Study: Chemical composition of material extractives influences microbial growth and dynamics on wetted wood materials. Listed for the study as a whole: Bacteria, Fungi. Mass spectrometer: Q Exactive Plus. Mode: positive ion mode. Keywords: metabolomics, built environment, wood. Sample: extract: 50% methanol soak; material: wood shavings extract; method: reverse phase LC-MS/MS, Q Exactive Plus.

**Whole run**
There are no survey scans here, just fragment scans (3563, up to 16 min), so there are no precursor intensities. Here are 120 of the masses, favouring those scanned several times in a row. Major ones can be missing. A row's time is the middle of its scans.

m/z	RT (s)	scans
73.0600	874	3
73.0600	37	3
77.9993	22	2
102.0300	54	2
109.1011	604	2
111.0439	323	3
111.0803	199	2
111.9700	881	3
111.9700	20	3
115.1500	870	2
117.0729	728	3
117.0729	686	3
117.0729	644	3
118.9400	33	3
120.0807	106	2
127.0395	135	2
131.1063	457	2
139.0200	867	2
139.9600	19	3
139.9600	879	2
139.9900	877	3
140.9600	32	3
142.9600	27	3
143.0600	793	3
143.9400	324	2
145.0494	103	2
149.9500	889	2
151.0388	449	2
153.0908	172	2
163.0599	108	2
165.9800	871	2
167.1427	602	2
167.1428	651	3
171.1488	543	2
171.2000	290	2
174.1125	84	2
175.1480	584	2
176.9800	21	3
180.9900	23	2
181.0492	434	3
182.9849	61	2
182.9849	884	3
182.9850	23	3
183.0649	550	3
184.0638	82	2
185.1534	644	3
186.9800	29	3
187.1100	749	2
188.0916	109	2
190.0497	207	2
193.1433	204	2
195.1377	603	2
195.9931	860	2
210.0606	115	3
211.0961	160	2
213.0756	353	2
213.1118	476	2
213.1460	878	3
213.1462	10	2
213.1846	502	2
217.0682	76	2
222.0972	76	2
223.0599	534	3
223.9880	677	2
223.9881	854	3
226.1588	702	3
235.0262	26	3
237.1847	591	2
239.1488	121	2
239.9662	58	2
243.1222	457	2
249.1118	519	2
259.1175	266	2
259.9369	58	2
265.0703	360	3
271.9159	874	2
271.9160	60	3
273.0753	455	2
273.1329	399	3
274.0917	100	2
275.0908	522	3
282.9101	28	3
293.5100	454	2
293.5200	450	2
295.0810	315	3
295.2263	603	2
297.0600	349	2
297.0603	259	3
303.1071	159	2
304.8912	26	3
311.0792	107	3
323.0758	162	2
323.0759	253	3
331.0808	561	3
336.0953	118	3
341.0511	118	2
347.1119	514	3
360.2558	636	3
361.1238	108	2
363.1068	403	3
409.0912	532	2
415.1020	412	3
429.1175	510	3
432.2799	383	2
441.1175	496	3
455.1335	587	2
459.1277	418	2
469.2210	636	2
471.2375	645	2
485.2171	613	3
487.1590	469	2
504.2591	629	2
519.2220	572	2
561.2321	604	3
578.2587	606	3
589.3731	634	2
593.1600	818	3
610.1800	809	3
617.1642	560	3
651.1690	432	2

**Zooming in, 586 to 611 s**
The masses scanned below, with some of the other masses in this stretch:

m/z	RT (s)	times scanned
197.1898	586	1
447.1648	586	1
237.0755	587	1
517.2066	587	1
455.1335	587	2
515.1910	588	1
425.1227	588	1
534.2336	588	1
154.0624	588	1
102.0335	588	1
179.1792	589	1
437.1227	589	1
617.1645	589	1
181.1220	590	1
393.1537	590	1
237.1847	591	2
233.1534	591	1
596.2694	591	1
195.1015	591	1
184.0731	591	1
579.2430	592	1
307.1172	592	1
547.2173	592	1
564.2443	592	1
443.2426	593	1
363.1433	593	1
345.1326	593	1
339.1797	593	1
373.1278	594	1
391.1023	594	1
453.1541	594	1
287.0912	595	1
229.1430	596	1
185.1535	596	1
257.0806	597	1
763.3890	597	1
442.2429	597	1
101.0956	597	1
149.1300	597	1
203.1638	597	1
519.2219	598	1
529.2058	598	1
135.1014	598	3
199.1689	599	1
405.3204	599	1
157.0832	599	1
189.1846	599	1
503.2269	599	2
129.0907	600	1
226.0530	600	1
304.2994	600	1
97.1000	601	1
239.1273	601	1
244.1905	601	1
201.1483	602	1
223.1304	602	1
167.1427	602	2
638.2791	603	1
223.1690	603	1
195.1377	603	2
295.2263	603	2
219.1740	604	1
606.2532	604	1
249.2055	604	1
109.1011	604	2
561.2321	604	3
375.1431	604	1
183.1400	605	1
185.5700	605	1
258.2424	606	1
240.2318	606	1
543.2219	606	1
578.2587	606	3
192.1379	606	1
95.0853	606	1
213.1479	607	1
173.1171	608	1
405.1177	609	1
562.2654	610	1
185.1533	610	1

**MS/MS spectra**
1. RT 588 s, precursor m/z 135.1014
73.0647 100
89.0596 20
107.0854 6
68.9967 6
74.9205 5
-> [M+H]+ of C6H14O3, probably 2-(2-Ethoxyethoxy)ethanol, CCOCCOCCO. Likely class: Organooxygen compounds.
Assigned peaks:
- 73.0647: C4H9O+
- 89.0596: C4H9O2+
Structure candidates for C6H14O3 [M+H]+, most likely first:
- 2-(2-Ethoxyethoxy)ethanol, CCOCCOCCO (0.79)
- other (0.21)

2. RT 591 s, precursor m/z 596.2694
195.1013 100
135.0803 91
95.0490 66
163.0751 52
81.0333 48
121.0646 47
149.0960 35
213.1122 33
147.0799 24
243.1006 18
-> Best ion formula, uncertain: C29H42NO12+.
Assigned peaks:
- 81.0333: C5H5O+
- 95.0490: C6H7O+
- 121.0646: C8H9O+
- 135.0803: C9H11O+
- 147.0799: C10H11O+
- 149.0960: C10H13O+
- 163.0751: C10H11O2+
- 195.1013: C11H15O3+
- 213.1122: C11H17O4+
- 243.1006: C15H15O3+

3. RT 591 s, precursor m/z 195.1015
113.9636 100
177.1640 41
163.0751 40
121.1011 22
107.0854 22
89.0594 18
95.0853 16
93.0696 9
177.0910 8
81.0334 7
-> C11H15O3+; most likely C11H14O3 as [M+H]+. No structure assigned. Some main peaks are unassigned, so the spectrum may be mixed.

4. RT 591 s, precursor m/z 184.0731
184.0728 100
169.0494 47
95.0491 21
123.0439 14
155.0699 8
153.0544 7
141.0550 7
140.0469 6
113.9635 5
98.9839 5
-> Best ion formula, uncertain: C5H15NO4P+. This spectrum alone may not be enough to confirm it.
Assigned peaks:
- 98.9839: H4O4P+
- 140.0469: C3H11NO3P+
- 184.0728: precursor

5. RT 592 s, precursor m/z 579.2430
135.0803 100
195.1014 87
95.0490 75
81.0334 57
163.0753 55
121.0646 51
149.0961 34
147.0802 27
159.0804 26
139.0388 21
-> Best ion formula, uncertain: C29H39O12+.
Assigned peaks:
- 81.0334: C5H5O+
- 95.0490: C6H7O+
- 121.0646: C8H9O+
- 135.0803: C9H11O+
- 139.0388: C7H7O3+
- 147.0802: C10H11O+
- 149.0961: C10H13O+
- 159.0804: C11H11O+
- 163.0753: C10H11O2+
- 195.1014: C11H15O3+

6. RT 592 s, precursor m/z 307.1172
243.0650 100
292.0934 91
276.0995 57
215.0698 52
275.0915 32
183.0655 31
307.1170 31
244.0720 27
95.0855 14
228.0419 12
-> C16H19O6+; most likely C16H18O6 as [M+H]+. No structure assigned.
Assigned peaks:
- 95.0855: C7H11+
- 183.0655: C9H11O4+
- 215.0698: C13H11O3+
- 228.0419: C13H8O4+•
- 243.0650: C14H11O4+
- 244.0720: C14H12O4+•
- 275.0915: C15H15O5+
- 276.0995: C15H16O5+•
- 292.0934: C15H16O6+•
- 307.1170: precursor
Structure candidates for C16H18O6 [M+H]+, most likely first:
- COc1cc(-c2cc(O)c(OC)c(OC)c2)cc(O)c1OC (0.27)
- 4-(4-hydroxy-2,5-dimethoxyphenyl)-2,5-dimethoxyphenol, COc1cc(-c2cc(OC)c(O)cc2OC)c(OC)cc1O (0.07)
- COc1cc(-c2cc(OC)c(O)c(OC)c2)cc(OC)c1O (0.07)
- 3-(3-hydroxy-2,4-dimethoxyphenyl)-2,6-dimethoxyphenol, COc1ccc(-c2ccc(OC)c(O)c2OC)c(OC)c1O (0.05)
- 3-(5-hydroxy-2,3-dimethoxyphenyl)-4,5-dimethoxyphenol, COc1cc(O)cc(-c2cc(O)cc(OC)c2OC)c1OC (0.04)
- other (0.50)

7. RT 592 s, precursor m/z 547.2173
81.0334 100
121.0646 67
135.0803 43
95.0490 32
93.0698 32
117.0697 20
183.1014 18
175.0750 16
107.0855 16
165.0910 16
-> Best ion formula, uncertain: C28H35O11+.
Assigned peaks:
- 81.0334: C5H5O+
- 93.0698: C7H9+
- 95.0490: C6H7O+
- 107.0855: C8H11+
- 117.0697: C9H9+
- 121.0646: C8H9O+
- 135.0803: C9H11O+
- 165.0910: C10H13O2+
- 175.0750: C11H11O2+
- 183.1014: C10H15O3+

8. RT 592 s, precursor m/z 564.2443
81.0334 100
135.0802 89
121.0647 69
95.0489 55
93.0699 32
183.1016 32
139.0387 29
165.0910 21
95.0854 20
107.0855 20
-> Ranked ion formulas (unconfirmed): C28H38NO11+, score 0.59. The first would be C28H34O11 as [M+NH4]+. Under C28H38NO11+: assigned ions: 183.1016 C10H15O3+, 165.0910 C10H13O2+, 139.0387 C7H7O3+, 135.0802 C9H11O+, 121.0647 C8H9O+, 107.0855 C8H11+, 95.0854 C7H11+, 95.0489 C6H7O+, 93.0699 C7H9+, 81.0334 C5H5O+.

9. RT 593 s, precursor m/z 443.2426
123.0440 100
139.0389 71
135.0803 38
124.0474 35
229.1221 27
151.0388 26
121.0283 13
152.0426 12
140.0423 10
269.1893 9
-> Best ion formula, uncertain: C26H35O6+.
Assigned peaks:
- 121.0283: C7H5O2+
- 123.0440: C7H7O2+
- 135.0803: C9H11O+
- 139.0389: C7H7O3+
- 151.0388: C8H7O3+
- 229.1221: C15H17O2+
- 269.1893: C19H25O+

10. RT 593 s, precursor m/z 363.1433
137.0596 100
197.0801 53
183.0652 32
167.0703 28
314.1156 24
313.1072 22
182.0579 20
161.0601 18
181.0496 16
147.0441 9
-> The ion is C19H23O7+.
Assigned peaks:
- 137.0596: C8H9O2+
- 147.0441: C9H7O2+
- 161.0601: C10H9O2+
- 167.0703: C9H11O3+
- 181.0496: C9H9O4+
- 182.0579: C9H10O4+•
- 183.0652: C9H11O4+
- 197.0801: C10H13O4+
- 313.1072: C18H17O5+
- 314.1156: C18H18O5+•

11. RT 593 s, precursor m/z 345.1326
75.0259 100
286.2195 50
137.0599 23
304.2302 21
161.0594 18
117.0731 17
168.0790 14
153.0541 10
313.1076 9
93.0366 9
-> Best ion formula, uncertain: C19H21O6+. A better scan would help confirm this. Some main peaks are unassigned, so the spectrum may be mixed.

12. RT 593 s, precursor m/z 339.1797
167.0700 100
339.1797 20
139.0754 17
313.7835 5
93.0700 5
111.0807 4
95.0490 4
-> Ranked ion formulas (unconfirmed): C18H27O6+, score 0.87. Under C18H27O6+: assigned ions: 167.0700 C9H11O3+, 139.0754 C8H11O2+, 111.0807 C7H11O+, 95.0490 C6H7O+, 93.0700 C7H9+.

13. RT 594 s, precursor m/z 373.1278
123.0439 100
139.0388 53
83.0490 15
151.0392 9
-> Best ion formula, uncertain: C20H21O7+.
Assigned peaks:
- 83.0490: C5H7O+
- 123.0439: C7H7O2+
- 139.0388: C7H7O3+
- 151.0392: C8H7O3+

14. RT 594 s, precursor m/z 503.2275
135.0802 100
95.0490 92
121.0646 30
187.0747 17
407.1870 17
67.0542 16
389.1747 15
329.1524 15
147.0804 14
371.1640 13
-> By mass alone: 67.0542 C5H7+.

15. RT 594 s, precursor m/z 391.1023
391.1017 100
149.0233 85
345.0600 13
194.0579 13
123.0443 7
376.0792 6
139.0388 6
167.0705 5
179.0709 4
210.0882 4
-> Best ion formula, uncertain: C19H19O9+.
Assigned peaks:
- 123.0443: C7H7O2+
- 139.0388: C7H7O3+
- 149.0233: C8H5O3+
- 167.0705: C9H11O3+
- 179.0709: C10H11O3+
- 194.0579: C10H10O4+•
- 345.0600: C17H13O8+
- 391.1017: precursor
Structure candidates for C19H18O9 [M+H]+, most likely first:
- CC1(O)CC(=O)C23OC2(CC(O)C2(O)C(=O)c4c(O)cccc4C(=O)C23O)C1 (0.17)
- other (0.83)

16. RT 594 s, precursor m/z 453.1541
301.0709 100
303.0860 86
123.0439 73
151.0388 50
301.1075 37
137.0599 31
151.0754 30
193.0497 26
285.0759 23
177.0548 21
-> C25H25O8+; most likely C25H24O8 as [M+H]+. No structure assigned.
Assigned peaks:
- 123.0439: C7H7O2+
- 137.0599: C8H9O2+
- 151.0388: C8H7O3+
- 151.0754: C9H11O2+
- 177.0548: C10H9O3+
- 193.0497: C10H9O4+
- 285.0759: C16H13O5+
- 301.0709: C16H13O6+
- 301.1075: C17H17O5+
- 303.0860: C16H15O6+

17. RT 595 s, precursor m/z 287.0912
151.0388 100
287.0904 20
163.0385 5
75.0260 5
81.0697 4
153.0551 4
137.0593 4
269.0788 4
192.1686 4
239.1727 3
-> C16H15O5+; most likely C16H14O5 as [M+H]+. No structure assigned.
Assigned peaks:
- 81.0697: C6H9+
- 137.0593: C8H9O2+
- 151.0388: C8H7O3+
- 153.0551: C8H9O3+
- 163.0385: C9H7O3+
- 287.0904: precursor

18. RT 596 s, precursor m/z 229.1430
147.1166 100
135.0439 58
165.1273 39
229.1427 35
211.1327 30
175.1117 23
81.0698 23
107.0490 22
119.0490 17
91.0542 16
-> Likely the lipid FA 12:2;O2 (C12H20O4, [M+H]+).
Assigned peaks:
- 81.0698: C6H9+
- 91.0542: C7H7+
- 107.0490: C7H7O+
- 119.0490: C8H7O+
- 147.1166: C11H15+
- 165.1273: C11H17O+
- 175.1117: C12H15O+
- 211.1327: C12H19O3+
- 229.1427: precursor

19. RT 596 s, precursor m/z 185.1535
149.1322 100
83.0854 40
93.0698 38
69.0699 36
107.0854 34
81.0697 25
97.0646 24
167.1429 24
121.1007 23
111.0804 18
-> The ion is C11H21O2+. Likely class: Lactones.
Assigned peaks:
- 69.0699: C5H9+
- 81.0697: C6H9+
- 83.0854: C6H11+
- 93.0698: C7H9+
- 97.0646: C6H9O+
- 107.0854: C8H11+
- 111.0804: C7H11O+
- 121.1007: C9H13+
- 149.1322: C11H17+
- 167.1429: C11H19O+

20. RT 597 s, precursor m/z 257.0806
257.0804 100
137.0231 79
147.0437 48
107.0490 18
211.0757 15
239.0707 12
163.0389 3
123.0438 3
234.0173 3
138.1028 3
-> Putatively isoliquiritigenin (C15H12O4, [M+H]+): O=C(C=Cc1ccc(O)cc1)c1ccc(O)cc1O Alternative with the same formula: 1-(2,5-dihydroxyphenyl)-3-(4-hydroxyphenyl)prop-2-en-1-one (O=C(C=Cc1ccc(O)cc1)c1cc(O)ccc1O). Belongs to Phenylpropanoids and polyketides > Linear 1,3-diarylpropanoids.
Assigned peaks:
- 137.0231: C7H5O3+
- 147.0437: C9H7O2+
- 163.0389: C9H7O3+
- 211.0757: C14H11O2+
- 239.0707: C15H11O3+
- 257.0804: precursor

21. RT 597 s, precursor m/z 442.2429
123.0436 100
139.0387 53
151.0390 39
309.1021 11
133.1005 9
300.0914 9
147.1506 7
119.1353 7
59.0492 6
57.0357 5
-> Best ion formula, uncertain: C22H36NO8+.
Assigned peaks:
- 59.0492: C3H7O+
- 123.0436: C7H7O2+
- 133.1005: C10H13+
- 139.0387: C7H7O3+
- 151.0390: C8H7O3+

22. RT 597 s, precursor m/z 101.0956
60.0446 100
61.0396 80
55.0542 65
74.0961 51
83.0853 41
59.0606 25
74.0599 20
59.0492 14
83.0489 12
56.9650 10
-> Best ion formula, uncertain: C6H13O+. Some main peaks are unassigned, so the spectrum may be mixed.

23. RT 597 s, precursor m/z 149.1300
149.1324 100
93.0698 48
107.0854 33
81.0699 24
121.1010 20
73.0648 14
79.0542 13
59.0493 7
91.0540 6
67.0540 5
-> By mass alone: 73.0648 C4H9O+, 59.0493 C3H7O+.

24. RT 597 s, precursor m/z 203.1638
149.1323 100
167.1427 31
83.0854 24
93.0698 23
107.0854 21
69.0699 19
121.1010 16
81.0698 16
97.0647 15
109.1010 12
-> C11H23O3+; most likely C11H22O3 as [M+H]+. No structure assigned.
Assigned peaks:
- 69.0699: C5H9+
- 81.0698: C6H9+
- 83.0854: C6H11+
- 93.0698: C7H9+
- 97.0647: C6H9O+
- 107.0854: C8H11+
- 109.1010: C8H13+
- 121.1010: C9H13+
- 149.1323: C11H17+
- 167.1427: C11H19O+
Structure candidates for C11H22O3 [M+H]+, most likely first:
- 11-hydroxyundecanoic acid, O=C(O)CCCCCCCCCCO (0.41)
- other (0.59)

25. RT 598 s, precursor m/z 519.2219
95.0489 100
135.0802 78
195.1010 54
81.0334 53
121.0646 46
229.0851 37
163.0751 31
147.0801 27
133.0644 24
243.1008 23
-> Best ion formula, uncertain: C27H35O10+.
Assigned peaks:
- 81.0334: C5H5O+
- 95.0489: C6H7O+
- 121.0646: C8H9O+
- 133.0644: C9H9O+
- 135.0802: C9H11O+
- 147.0801: C10H11O+
- 163.0751: C10H11O2+
- 195.1010: C11H15O3+
- 229.0851: C14H13O3+
- 243.1008: C15H15O3+

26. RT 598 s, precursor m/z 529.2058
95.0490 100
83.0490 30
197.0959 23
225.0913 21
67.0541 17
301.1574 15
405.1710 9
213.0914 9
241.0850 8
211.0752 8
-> Best ion formula, uncertain: C28H33O10+.
Assigned peaks:
- 67.0541: C5H7+
- 83.0490: C5H7O+
- 95.0490: C6H7O+
- 197.0959: C14H13O+
- 211.0752: C14H11O2+
- 213.0914: C14H13O2+
- 225.0913: C15H13O2+
- 241.0850: C15H13O3+
- 301.1574: C22H21O+
- 405.1710: C25H25O5+

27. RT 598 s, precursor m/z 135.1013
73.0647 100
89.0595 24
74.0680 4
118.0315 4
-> [M+H]+ of C6H14O3, probably 2-(2-Ethoxyethoxy)ethanol, CCOCCOCCO. Likely class: Organooxygen compounds.
Assigned peaks:
- 73.0647: C4H9O+
- 89.0595: C4H9O2+
Structure candidates for C6H14O3 [M+H]+, most likely first:
- 2-(2-Ethoxyethoxy)ethanol, CCOCCOCCO (0.80)
- other (0.20)

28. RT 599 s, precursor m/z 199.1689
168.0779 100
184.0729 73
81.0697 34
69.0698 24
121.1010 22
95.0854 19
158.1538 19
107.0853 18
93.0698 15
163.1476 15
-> Mass differences fit 2 H2O to 163.1476. By mass alone: 158.1538 C9H20NO+, 95.0854 C7H11+, 81.0697 C6H9+, 69.0698 C5H9+.

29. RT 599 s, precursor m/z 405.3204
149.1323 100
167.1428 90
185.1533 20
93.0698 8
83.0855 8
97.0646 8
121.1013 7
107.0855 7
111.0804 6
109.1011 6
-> Comes out with scan 24, and together they fit one molecule, C11H22O3, as [M+H]+ there and [2M+H]+ here. So this ion is probably C22H45O6+.
Assigned peaks:
- 83.0855: C6H11+
- 93.0698: C7H9+
- 97.0646: C6H9O+
- 107.0855: C8H11+
- 109.1011: C8H13+
- 111.0804: C7H11O+
- 121.1013: C9H13+
- 149.1323: C11H17+
- 167.1428: C11H19O+
- 185.1533: C11H21O2+

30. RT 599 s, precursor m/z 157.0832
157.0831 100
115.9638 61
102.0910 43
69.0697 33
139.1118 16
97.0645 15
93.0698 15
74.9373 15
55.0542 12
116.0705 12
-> Best ion formula, uncertain: C6H14NaO3+. Some main peaks are unassigned, so the spectrum may be mixed.

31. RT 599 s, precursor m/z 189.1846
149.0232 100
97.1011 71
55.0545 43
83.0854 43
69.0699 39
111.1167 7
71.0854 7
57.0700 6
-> C11H25O2+; most likely C11H24O2 as [M+H]+. No structure assigned. Likely class: Fatty Acyls.
Assigned peaks:
- 55.0545: C4H7+
- 57.0700: C4H9+
- 69.0699: C5H9+
- 71.0854: C5H11+
- 83.0854: C6H11+
- 97.1011: C7H13+
- 111.1167: C8H15+

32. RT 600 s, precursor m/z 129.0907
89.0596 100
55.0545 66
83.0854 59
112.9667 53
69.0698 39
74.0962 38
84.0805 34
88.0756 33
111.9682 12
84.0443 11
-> Mass differences fit CH2O2 to 83.0854, C2H4O2 to 69.0698. By mass alone: 89.0596 C4H9O2+, 88.0756 C4H10NO+, 84.0805 C5H10N+, 84.0443 C4H6NO+, 83.0854 C6H11+, 69.0698 C5H9+, 55.0545 C4H7+. Often a marker: 89.0596 (polyethylene glycol unit), 84.0805 (lysine or pipecolate immonium); isomers are possible.

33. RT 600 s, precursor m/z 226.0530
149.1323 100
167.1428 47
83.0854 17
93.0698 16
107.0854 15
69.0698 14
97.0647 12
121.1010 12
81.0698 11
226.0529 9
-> By mass alone: 107.0854 C8H11+, 93.0698 C7H9+, 83.0854 C6H11+, 81.0698 C6H9+, 69.0698 C5H9+.

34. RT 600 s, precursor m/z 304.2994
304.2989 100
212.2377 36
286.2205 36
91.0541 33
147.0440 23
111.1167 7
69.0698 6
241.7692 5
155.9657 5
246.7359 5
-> The ion is C21H38N+. Likely class: Benzene and substituted derivatives.
Assigned peaks:
- 69.0698: C5H9+
- 91.0541: C7H7+
- 111.1167: C8H15+
- 212.2377: C14H30N+
- 304.2989: precursor

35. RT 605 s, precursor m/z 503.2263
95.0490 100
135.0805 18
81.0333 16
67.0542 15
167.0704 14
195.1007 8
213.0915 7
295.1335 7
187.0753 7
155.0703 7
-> Best ion formula, uncertain: C27H35O9+.
Assigned peaks:
- 67.0542: C5H7+
- 81.0333: C5H5O+
- 95.0490: C6H7O+
- 135.0805: C9H11O+
- 155.0703: C8H11O3+
- 167.0704: C9H11O3+
- 187.0753: C12H11O2+
- 195.1007: C11H15O3+
- 213.0915: C14H13O2+
- 295.1335: C19H19O3+

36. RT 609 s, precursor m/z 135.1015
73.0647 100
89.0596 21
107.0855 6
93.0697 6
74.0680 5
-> [M+H]+ of C6H14O3, probably 2-(2-Ethoxyethoxy)ethanol, CCOCCOCCO. Likely class: Organooxygen compounds.
Assigned peaks:
- 73.0647: C4H9O+
- 89.0596: C4H9O2+
Structure candidates for C6H14O3 [M+H]+, most likely first:
- 2-(2-Ethoxyethoxy)ethanol, CCOCCOCCO (0.80)
- other (0.20)

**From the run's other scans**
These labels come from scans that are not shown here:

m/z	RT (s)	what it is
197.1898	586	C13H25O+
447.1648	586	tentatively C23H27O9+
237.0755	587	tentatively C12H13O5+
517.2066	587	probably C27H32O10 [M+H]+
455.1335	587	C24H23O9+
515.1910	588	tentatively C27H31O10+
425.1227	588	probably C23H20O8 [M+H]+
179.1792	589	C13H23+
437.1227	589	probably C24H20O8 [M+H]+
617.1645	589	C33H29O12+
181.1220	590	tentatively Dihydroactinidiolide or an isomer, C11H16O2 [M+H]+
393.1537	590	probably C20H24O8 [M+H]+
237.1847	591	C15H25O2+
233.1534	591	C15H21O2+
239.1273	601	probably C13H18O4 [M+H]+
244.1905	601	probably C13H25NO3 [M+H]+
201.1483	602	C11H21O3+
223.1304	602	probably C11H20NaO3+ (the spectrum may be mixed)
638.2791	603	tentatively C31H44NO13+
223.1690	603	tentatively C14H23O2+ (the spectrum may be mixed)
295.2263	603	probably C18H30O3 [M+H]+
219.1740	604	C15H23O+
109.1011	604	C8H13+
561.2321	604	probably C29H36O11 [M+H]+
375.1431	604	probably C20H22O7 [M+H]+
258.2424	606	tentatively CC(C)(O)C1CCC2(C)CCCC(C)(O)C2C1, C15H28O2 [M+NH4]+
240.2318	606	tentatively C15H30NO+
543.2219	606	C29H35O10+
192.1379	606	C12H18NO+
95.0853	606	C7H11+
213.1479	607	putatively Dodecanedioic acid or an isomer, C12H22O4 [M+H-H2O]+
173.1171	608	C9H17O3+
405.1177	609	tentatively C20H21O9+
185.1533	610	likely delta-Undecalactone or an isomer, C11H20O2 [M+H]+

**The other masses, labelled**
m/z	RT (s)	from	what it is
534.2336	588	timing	probably [M+NH4]+ of the molecule that gives 517.2066 (C27H32O10)
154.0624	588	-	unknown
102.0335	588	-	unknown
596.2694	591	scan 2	tentatively C29H42NO12+
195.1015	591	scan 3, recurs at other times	probably C11H14O3 [M+H]+ (the spectrum may be mixed) (perhaps background, or a peak's tail)
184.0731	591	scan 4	tentatively C5H15NO4P+
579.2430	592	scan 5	tentatively C29H39O12+
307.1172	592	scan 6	probably C16H18O6 [M+H]+
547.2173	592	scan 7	tentatively C28H35O11+
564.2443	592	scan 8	unknown
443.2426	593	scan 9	tentatively C26H35O6+
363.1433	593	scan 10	C19H23O7+
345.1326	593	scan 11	tentatively C19H21O6+ (the spectrum may be mixed)
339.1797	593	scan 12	unknown
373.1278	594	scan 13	tentatively C20H21O7+
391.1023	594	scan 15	tentatively C19H19O9+
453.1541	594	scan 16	probably C25H24O8 [M+H]+
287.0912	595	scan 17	probably C16H14O5 [M+H]+
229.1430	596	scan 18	likely FA 12:2;O2, C12H20O4 [M+H]+
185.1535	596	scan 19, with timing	probably [M+H-H2O]+ of the molecule that gives 203.1638 (C11H22O3)
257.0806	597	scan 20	putatively isoliquiritigenin or an isomer, C15H12O4 [M+H]+
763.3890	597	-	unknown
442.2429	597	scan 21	tentatively C22H36NO8+
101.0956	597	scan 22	tentatively C6H13O+ (the spectrum may be mixed)
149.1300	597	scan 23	unknown
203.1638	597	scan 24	probably C11H22O3 [M+H]+
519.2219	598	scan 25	tentatively C27H35O10+
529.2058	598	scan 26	tentatively C28H33O10+
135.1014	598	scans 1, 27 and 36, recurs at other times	likely 2-(2-Ethoxyethoxy)ethanol, C6H14O3 [M+H]+, usually a lab contaminant (perhaps background, or a peak's tail)
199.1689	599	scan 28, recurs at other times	unknown (perhaps background, or a peak's tail)
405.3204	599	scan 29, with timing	probably [2M+H]+ of the molecule that gives 203.1638 (C11H22O3)
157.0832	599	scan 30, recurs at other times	tentatively C6H14NaO3+ (the spectrum may be mixed) (perhaps background, or a peak's tail)
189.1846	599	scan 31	probably C11H24O2 [M+H]+
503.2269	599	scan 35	tentatively C27H35O9+
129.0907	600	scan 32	unknown
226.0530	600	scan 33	unknown
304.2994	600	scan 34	C21H38N+
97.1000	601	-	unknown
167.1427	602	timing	probably [M+H-2H2O]+ of the molecule that gives 203.1638 (C11H22O3)
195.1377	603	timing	probably [M+H-2H2O]+ of the molecule that gives 213.1479 (putatively Dodecanedioic acid or an isomer)
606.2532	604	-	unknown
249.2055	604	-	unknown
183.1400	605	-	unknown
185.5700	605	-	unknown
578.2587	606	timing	probably [M+NH4]+ of the molecule that gives 561.2321 (C29H36O11)
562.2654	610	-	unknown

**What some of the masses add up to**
- At 587 s, 2 masses probably come from one molecule, C27H32O10: 517.2066 [M+H]+ and 534.2336 [M+NH4]+.
- At 597 s, 4 masses probably come from one molecule, C11H22O3: 203.1638 [M+H]+, 185.1535 [M+H-H2O]+, 167.1427 [M+H-2H2O]+ and 405.3204 [2M+H]+.
- At 604 s, 2 masses probably come from one molecule, C29H36O11: 561.2321 [M+H]+ and 578.2587 [M+NH4]+.
- At 607 s, 2 masses probably come from one molecule, putatively Dodecanedioic acid or an isomer (C12H22O4): 213.1479 [M+H-H2O]+ and 195.1377 [M+H-2H2O]+.